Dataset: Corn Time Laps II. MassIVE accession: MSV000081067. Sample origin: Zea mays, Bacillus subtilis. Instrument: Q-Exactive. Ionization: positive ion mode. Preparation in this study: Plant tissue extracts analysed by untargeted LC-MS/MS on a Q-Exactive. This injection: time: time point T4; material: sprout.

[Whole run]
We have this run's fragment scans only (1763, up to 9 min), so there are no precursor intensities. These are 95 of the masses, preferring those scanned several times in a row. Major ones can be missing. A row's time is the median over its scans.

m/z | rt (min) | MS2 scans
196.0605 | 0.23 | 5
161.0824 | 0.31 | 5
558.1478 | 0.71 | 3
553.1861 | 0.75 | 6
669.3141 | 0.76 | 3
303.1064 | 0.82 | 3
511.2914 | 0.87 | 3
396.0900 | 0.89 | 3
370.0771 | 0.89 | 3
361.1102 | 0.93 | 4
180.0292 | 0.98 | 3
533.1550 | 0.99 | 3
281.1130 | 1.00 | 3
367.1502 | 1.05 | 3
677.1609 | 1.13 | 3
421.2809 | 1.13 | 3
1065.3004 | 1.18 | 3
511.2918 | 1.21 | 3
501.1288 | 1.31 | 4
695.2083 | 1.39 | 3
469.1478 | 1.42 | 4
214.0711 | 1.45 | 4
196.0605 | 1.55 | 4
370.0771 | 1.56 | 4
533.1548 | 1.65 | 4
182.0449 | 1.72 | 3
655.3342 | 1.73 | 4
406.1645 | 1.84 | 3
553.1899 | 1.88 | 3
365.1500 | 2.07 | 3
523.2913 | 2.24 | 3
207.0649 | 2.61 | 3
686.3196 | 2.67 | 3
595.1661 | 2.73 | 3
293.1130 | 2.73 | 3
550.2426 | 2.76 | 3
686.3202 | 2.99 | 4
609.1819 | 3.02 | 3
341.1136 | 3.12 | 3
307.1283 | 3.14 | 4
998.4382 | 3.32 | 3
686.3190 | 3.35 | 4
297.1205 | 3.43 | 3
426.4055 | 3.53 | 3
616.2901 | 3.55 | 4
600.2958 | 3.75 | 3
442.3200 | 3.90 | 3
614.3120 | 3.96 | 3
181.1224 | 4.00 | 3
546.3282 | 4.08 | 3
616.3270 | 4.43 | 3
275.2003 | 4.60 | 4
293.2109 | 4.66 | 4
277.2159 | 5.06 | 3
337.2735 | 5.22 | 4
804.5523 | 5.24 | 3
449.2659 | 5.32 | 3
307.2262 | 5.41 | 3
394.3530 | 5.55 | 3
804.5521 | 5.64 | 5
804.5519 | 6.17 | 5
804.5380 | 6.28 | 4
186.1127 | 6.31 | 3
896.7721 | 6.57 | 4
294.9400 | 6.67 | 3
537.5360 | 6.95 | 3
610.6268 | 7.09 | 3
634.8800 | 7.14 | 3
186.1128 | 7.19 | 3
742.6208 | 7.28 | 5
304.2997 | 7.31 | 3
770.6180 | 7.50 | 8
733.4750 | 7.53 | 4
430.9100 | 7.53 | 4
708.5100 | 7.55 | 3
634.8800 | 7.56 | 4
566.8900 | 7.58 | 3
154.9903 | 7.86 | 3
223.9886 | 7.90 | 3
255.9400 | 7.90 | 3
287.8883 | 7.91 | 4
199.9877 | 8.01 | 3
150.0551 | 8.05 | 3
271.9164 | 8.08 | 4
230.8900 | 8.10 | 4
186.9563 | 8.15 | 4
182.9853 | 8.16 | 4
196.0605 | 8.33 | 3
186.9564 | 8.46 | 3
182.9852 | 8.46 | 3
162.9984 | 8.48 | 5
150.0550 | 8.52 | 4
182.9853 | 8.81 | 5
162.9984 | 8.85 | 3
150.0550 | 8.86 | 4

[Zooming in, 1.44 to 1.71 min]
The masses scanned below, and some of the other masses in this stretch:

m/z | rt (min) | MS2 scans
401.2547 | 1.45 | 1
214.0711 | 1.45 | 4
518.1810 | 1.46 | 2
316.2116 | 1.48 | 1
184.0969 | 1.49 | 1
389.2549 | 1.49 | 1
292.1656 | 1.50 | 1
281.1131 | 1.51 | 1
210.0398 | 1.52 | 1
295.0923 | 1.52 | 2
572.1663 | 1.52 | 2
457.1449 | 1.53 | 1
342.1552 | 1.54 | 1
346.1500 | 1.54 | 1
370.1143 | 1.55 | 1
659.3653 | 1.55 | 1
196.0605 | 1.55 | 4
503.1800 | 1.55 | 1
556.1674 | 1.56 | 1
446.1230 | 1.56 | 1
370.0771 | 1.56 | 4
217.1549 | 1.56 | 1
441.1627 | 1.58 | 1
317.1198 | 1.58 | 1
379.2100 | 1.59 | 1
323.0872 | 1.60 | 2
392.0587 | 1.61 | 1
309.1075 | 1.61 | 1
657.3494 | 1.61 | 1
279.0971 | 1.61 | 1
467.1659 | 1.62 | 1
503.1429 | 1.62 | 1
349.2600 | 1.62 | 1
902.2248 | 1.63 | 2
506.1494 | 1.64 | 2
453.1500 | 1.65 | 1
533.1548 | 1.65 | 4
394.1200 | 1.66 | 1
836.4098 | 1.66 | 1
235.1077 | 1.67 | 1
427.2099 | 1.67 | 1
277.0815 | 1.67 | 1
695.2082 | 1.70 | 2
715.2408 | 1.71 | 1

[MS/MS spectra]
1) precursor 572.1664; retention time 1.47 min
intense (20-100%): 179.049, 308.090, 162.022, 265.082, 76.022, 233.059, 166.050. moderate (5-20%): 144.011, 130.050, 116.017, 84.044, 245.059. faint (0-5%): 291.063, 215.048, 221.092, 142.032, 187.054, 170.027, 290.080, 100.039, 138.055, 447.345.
Best ion formula, uncertain: C22H30N5O11S+.
Peak formulas, by exact mass: 265.082 C12H13N2O5+; 166.050 C8H8NO3+; 162.022 C5H8NO3S+; 144.011 C5H6NO2S+; 130.050 C5H8NO3+; 116.017 C4H6NOS+; 84.044 C4H6NO+; 76.022 C2H6NS+

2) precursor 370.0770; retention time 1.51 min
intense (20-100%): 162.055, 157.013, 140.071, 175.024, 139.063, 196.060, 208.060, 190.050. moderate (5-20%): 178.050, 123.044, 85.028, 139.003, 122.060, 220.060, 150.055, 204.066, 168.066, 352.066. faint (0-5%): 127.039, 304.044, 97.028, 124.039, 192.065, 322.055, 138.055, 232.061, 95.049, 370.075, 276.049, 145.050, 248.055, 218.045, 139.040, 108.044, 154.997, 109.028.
Ion formula C15H16NO10+; adduct and structure open. This scan alone may not settle the call.
Peak formulas, by exact mass: 370.075 C15H16NO10+ precursor; 352.066 C15H14NO9+; 220.060 C11H10NO4+; 208.060 C10H10NO4+; 204.066 C11H10NO3+; 196.060 C9H10NO4+; 190.050 C10H8NO3+; 178.050 C9H8NO3+; 175.024 C6H7O6+; 168.066 C8H10NO3+; 162.055 C9H8NO2+; 157.013 C6H5O5+; 150.055 C8H8NO2+; 140.071 C7H10NO2+; 139.063 C7H9NO2+•; 123.044 C7H7O2+; 122.060 C7H8NO+; 85.028 C4H5O2+

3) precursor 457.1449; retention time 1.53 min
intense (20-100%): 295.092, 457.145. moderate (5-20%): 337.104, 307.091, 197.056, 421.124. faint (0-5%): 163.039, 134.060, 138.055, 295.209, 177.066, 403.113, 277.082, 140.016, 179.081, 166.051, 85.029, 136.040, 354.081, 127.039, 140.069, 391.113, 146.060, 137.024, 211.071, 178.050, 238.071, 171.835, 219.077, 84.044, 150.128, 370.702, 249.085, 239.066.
C19H25N2O11+; most likely C19H24N2O11 as [M+H]+. No structure assigned.
Peak formulas, by exact mass: 457.145 C19H25N2O11+ precursor; 421.124 C19H21N2O9+; 337.104 C15H17N2O7+; 307.091 C14H15N2O6+; 295.092 C13H15N2O6+; 197.056 C8H9N2O4+; 163.039 C9H7O3+; 138.055 C7H8NO2+; 134.060 C8H8NO+

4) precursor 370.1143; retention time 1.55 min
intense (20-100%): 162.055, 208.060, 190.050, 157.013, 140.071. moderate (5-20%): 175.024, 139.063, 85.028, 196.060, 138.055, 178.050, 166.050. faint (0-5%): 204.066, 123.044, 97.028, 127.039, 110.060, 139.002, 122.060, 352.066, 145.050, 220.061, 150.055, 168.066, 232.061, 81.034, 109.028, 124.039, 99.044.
C16H20NO9+; most likely C16H19NO9 as [M+H]+. No structure assigned.
Peak formulas, by exact mass: 208.060 C10H10NO4+; 204.066 C11H10NO3+; 196.060 C9H10NO4+; 190.050 C10H8NO3+; 178.050 C9H8NO3+; 175.024 C6H7O6+; 166.050 C8H8NO3+; 162.055 C9H8NO2+; 157.013 C6H5O5+; 140.071 C7H10NO2+; 139.063 C7H9NO2+•; 138.055 C7H8NO2+; 85.028 C4H5O2+

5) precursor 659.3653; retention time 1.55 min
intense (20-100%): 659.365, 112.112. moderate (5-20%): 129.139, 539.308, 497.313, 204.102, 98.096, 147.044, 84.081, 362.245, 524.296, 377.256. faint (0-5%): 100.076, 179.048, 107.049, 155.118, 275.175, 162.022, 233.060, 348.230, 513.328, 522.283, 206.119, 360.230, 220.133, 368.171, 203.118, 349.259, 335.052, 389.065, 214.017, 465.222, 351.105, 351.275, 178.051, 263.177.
C34H51N4O9+; most likely C34H50N4O9 as [M+H]+. No structure assigned.
Peak formulas, by exact mass: 659.365 C34H51N4O9+ precursor; 539.308 C26H43N4O8+; 524.296 C26H42N3O8+; 513.328 C25H45N4O7+; 497.313 C28H41N4O4+; 465.222 C23H33N2O8+; 368.171 C18H26NO7+; 362.245 C20H32N3O3+; 335.052 C14H11N2O8+; 275.175 C16H23N2O2+; 233.060 C16H9O2+; 220.133 C13H18NO2+; 204.102 C12H14NO2+; 203.118 C12H15N2O+; 178.051 C9H8NO3+; 155.118 C8H15N2O+; 147.044 C9H7O2+; 129.139 C7H17N2+; 112.112 C7H14N+; 107.049 C7H7O+; 100.076 C5H10NO+; 98.096 C6H12N+; 84.081 C5H10N+

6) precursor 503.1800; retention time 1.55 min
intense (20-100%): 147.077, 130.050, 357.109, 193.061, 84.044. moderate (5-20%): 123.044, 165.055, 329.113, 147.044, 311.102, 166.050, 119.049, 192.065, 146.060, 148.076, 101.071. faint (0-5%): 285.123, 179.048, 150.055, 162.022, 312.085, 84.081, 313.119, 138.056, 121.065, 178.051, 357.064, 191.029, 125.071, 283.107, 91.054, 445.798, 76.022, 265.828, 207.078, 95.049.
Low-mass fragments fit 147.077 C5H11N2O3+, 130.050 C5H8NO3+, 123.044 C7H7O2+, 101.071 C4H9N2O+, 84.044 C4H6NO+. Often a marker: 84.044 (glutamate or glutamine fragment); isomers are possible. No confident formula. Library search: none.

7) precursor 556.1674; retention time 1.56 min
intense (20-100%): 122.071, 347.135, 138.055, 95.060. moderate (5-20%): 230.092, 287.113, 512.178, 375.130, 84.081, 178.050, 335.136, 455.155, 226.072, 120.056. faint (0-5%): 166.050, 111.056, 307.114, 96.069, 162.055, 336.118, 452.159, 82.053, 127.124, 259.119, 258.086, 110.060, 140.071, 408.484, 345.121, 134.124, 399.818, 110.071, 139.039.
Neutral losses: CO2 to 512.178. Low-mass fragments fit 138.055 C7H8NO2+, 122.071 C6H8N3+, 95.060 C5H7N2+, 84.081 C5H10N+. No confident formula. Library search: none.

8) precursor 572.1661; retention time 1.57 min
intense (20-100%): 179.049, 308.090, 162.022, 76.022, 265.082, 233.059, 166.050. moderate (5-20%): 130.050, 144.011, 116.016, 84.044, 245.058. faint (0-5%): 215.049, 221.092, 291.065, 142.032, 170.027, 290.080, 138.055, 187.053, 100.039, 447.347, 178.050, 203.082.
Best ion formula, uncertain: C22H30N5O11S+. Likely class: Carboxylic acids and derivatives.
Peak formulas, by exact mass: 265.082 C12H13N2O5+; 221.092 C11H13N2O3+; 166.050 C8H8NO3+; 162.022 C5H8NO3S+; 144.011 C5H6NO2S+; 130.050 C5H8NO3+; 116.016 C4H6NOS+; 84.044 C4H6NO+; 76.022 C2H6NS+

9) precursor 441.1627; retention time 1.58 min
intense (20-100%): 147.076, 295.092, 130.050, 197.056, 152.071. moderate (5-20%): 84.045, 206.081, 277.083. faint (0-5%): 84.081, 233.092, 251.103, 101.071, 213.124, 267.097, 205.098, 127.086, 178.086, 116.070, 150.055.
C18H25N4O9+; most likely C18H24N4O9 as [M+H]+. No structure assigned.
Peak formulas, by exact mass: 295.092 C13H15N2O6+; 277.083 C13H13N2O5+; 206.081 C11H12NO3+; 197.056 C8H9N2O4+; 152.071 C8H10NO2+; 147.076 C5H11N2O3+; 130.050 C5H8NO3+; 84.045 C4H6NO+

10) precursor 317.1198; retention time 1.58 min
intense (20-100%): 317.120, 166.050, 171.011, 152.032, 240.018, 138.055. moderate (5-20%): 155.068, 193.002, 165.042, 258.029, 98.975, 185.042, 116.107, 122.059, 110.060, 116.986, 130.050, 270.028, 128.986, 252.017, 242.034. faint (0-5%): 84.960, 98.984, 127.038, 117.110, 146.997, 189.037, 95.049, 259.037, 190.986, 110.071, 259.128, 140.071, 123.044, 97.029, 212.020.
Best ion formula, uncertain: C12H22NaO8+. This scan alone may not settle the call.

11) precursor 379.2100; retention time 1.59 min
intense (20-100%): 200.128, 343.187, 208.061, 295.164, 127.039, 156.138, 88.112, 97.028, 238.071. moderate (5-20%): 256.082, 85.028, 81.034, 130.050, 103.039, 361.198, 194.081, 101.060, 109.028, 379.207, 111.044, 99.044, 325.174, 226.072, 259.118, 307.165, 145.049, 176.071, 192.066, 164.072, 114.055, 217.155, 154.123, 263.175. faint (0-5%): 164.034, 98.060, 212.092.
C16H31N2O8+; most likely C16H30N2O8 as [M+H]+. No structure assigned. Likely class: Carboxylic acids and derivatives.
Peak formulas, by exact mass: 379.207 C16H31N2O8+ precursor; 361.198 C16H29N2O7+; 343.187 C16H27N2O6+; 307.165 C16H23N2O4+; 295.164 C15H23N2O4+; 263.175 C15H23N2O2+; 259.118 C12H19O6+; 217.155 C10H21N2O3+; 208.061 C10H10NO4+; 200.128 C10H18NO3+; 194.081 C10H12NO3+; 192.066 C10H10NO3+; 176.071 C10H10NO2+; 164.072 C9H10NO2+; 164.034 C8H6NO3+; 156.138 C9H18NO+; 154.123 C9H16NO+; 145.049 C6H9O4+; 130.050 C5H8NO3+; 127.039 C6H7O3+; 114.055 C5H8NO2+; 111.044 C6H7O2+; 109.028 C6H5O2+; 103.039 C4H7O3+; 101.060 C5H9O2+; 99.044 C5H7O2+; 98.060 C5H8NO+; 97.028 C5H5O2+; 88.112 C5H14N+; 85.028 C4H5O2+; 81.034 C5H5O+

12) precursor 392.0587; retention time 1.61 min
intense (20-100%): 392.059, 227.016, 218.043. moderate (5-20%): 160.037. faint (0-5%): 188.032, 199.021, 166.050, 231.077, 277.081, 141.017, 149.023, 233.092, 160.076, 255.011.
Best ion formula, uncertain: C15H15NNaO10+.
Peak formulas, by exact mass: 392.059 C15H15NNaO10+ precursor; 227.016 C7H8NaO7+; 218.043 C9H9NNaO4+; 188.032 C8H7NNaO3+; 160.037 C7H7NNaO2+

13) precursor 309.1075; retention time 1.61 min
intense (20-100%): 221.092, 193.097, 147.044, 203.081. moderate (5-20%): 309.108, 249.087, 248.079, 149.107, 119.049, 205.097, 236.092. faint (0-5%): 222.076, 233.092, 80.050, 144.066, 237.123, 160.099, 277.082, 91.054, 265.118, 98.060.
Likely calcium adduct ion: CaC8H21N4O6+.

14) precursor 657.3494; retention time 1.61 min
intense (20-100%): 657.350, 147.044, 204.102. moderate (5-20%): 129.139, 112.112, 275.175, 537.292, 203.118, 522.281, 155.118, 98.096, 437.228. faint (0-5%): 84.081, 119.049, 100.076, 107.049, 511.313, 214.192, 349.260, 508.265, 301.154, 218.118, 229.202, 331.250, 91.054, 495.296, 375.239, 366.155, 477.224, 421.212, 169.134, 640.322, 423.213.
Best ion formula, uncertain: C34H49N4O9+.
Ranked candidates for C34H48N4O9 [M+H]+: O=C1CC(c2ccc(O)cc2)NCCCNCCCCN(C(=O)C=Cc2ccc(OC3OC(CO)C(O)C(O)C3O)cc2)CCCN1 (in silico): 11%; O=C1CC(c2ccc(OC3OC(CO)C(O)C(O)C3O)cc2)NCCCNCCCCN(C(=O)C=Cc2ccc(O)cc2)CCCN1 (in silico): 3%; something else: 86%
Peak formulas, by exact mass: 657.350 C34H49N4O9+ precursor; 537.292 C26H41N4O8+; 522.281 C26H40N3O8+; 437.228 C22H33N2O7+; 275.175 C16H23N2O2+; 204.102 C12H14NO2+; 203.118 C12H15N2O+; 155.118 C8H15N2O+; 147.044 C9H7O2+; 129.139 C7H17N2+; 119.049 C8H7O+; 112.112 C7H14N+; 100.076 C5H10NO+; 98.096 C6H12N+; 84.081 C5H10N+

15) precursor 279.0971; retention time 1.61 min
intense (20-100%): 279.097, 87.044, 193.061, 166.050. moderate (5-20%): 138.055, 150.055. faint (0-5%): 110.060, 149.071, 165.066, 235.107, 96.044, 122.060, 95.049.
Formula candidates: C13H15N2O5+, score 0.87. The first would be C13H14N2O5 as [M+H]+. Assuming C13H15N2O5+: fragments: 193.061 C9H9N2O3+, 166.050 C8H8NO3+, 150.055 C8H8NO2+, 138.055 C7H8NO2+, 110.060 C6H8NO+, 87.044 C4H7O2+. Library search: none.

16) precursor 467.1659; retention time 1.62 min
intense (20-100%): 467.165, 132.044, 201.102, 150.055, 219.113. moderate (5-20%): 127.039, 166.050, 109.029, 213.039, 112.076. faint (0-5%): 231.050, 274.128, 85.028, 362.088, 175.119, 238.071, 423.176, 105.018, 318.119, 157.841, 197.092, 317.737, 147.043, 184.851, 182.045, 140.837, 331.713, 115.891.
Low-mass fragments fit 112.076 C6H10NO+, 109.029 C6H5O2+, 105.018 C3H5O4+, 85.028 C4H5O2+. Formula candidates: C21H27N2O10+, score 0.48. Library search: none.

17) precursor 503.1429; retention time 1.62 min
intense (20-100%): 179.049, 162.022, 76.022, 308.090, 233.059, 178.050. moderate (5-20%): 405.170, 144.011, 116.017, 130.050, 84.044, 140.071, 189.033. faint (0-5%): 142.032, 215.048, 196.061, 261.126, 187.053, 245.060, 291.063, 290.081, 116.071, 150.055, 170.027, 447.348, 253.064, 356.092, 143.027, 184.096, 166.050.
Low-mass fragments fit 130.050 C5H8NO3+, 84.044 C4H6NO+. No confident formula. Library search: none.

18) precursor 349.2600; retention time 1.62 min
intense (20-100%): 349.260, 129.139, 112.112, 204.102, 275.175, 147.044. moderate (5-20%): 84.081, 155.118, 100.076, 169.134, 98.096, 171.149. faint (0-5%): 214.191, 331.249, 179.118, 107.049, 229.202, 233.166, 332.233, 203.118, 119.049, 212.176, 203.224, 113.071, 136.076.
Level 3: related to the [M+H]+ ion of a known compound, CCc1ccc(C(=O)NCCCNCCCCNCCCN)cc1, with +O -H2 (+13.9793 Da). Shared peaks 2, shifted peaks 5. Formula C19H32N4O2, [M+H]+. Suggests CH2 oxidized to a carbonyl. The formula is firmer than the structure.
Peak formulas, by exact mass: 349.260 C19H33N4O2+ precursor; 331.249 C19H31N4O+; 275.175 C16H23N2O2+; 204.102 C12H14NO2+; 203.118 C12H15N2O+; 147.044 C9H7O2+; 129.139 C7H17N2+; 119.049 C8H7O+; 112.112 C7H14N+

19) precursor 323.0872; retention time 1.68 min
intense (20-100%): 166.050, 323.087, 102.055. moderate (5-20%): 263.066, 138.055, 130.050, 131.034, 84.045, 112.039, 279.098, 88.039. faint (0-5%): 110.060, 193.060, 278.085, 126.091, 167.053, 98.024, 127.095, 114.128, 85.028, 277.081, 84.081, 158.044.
Best ion formula, uncertain: C14H15N2O7+.
Peak formulas, by exact mass: 323.087 C14H15N2O7+ precursor; 279.098 C13H15N2O5+; 263.066 C12H11N2O5+; 193.060 C9H9N2O3+; 166.050 C8H8NO3+; 138.055 C7H8NO2+; 131.034 C5H7O4+; 130.050 C5H8NO3+; 112.039 C5H6NO2+; 110.060 C6H8NO+; 102.055 C4H8NO2+; 88.039 C3H6NO2+; 84.045 C4H6NO+

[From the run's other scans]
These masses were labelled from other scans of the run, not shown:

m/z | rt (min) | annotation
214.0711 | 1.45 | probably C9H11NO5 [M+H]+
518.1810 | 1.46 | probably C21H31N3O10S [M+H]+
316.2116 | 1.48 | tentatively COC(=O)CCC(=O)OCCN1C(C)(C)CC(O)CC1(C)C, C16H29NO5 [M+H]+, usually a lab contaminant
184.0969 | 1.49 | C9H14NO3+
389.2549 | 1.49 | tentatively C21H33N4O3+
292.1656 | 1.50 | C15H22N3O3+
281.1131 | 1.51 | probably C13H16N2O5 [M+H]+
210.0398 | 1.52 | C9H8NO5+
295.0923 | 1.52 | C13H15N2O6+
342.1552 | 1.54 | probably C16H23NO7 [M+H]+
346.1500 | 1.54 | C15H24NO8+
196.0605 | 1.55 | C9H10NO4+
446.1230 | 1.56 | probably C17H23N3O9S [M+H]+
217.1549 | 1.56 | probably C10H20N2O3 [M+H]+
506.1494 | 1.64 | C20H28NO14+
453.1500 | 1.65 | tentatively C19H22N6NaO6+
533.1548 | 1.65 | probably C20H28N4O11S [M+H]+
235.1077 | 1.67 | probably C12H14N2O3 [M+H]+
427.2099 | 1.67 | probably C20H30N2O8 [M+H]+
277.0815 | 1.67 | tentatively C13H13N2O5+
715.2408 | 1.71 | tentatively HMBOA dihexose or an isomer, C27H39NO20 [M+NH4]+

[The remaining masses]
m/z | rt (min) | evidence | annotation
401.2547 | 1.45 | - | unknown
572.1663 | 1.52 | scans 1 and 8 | tentatively C22H30N5O11S+
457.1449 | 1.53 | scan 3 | probably C19H24N2O11 [M+H]+
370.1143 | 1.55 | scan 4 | probably C16H19NO9 [M+H]+
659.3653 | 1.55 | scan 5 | probably C34H50N4O9 [M+H]+
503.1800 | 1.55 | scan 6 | unknown
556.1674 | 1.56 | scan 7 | unknown
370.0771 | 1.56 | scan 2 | probably C15H16NO10+
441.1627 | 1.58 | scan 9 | probably C18H24N4O9 [M+H]+
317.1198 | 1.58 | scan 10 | tentatively C12H22NaO8+
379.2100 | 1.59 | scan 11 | probably C16H30N2O8 [M+H]+
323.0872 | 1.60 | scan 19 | tentatively C14H15N2O7+
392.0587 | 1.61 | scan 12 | tentatively C15H15NNaO10+
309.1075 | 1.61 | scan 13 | probably a calcium adduct ion
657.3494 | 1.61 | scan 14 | tentatively C34H49N4O9+
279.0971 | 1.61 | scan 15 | unknown
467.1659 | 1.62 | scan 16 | unknown
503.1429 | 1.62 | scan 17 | unknown
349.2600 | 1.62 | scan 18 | probably C19H32N4O2 [M+H]+
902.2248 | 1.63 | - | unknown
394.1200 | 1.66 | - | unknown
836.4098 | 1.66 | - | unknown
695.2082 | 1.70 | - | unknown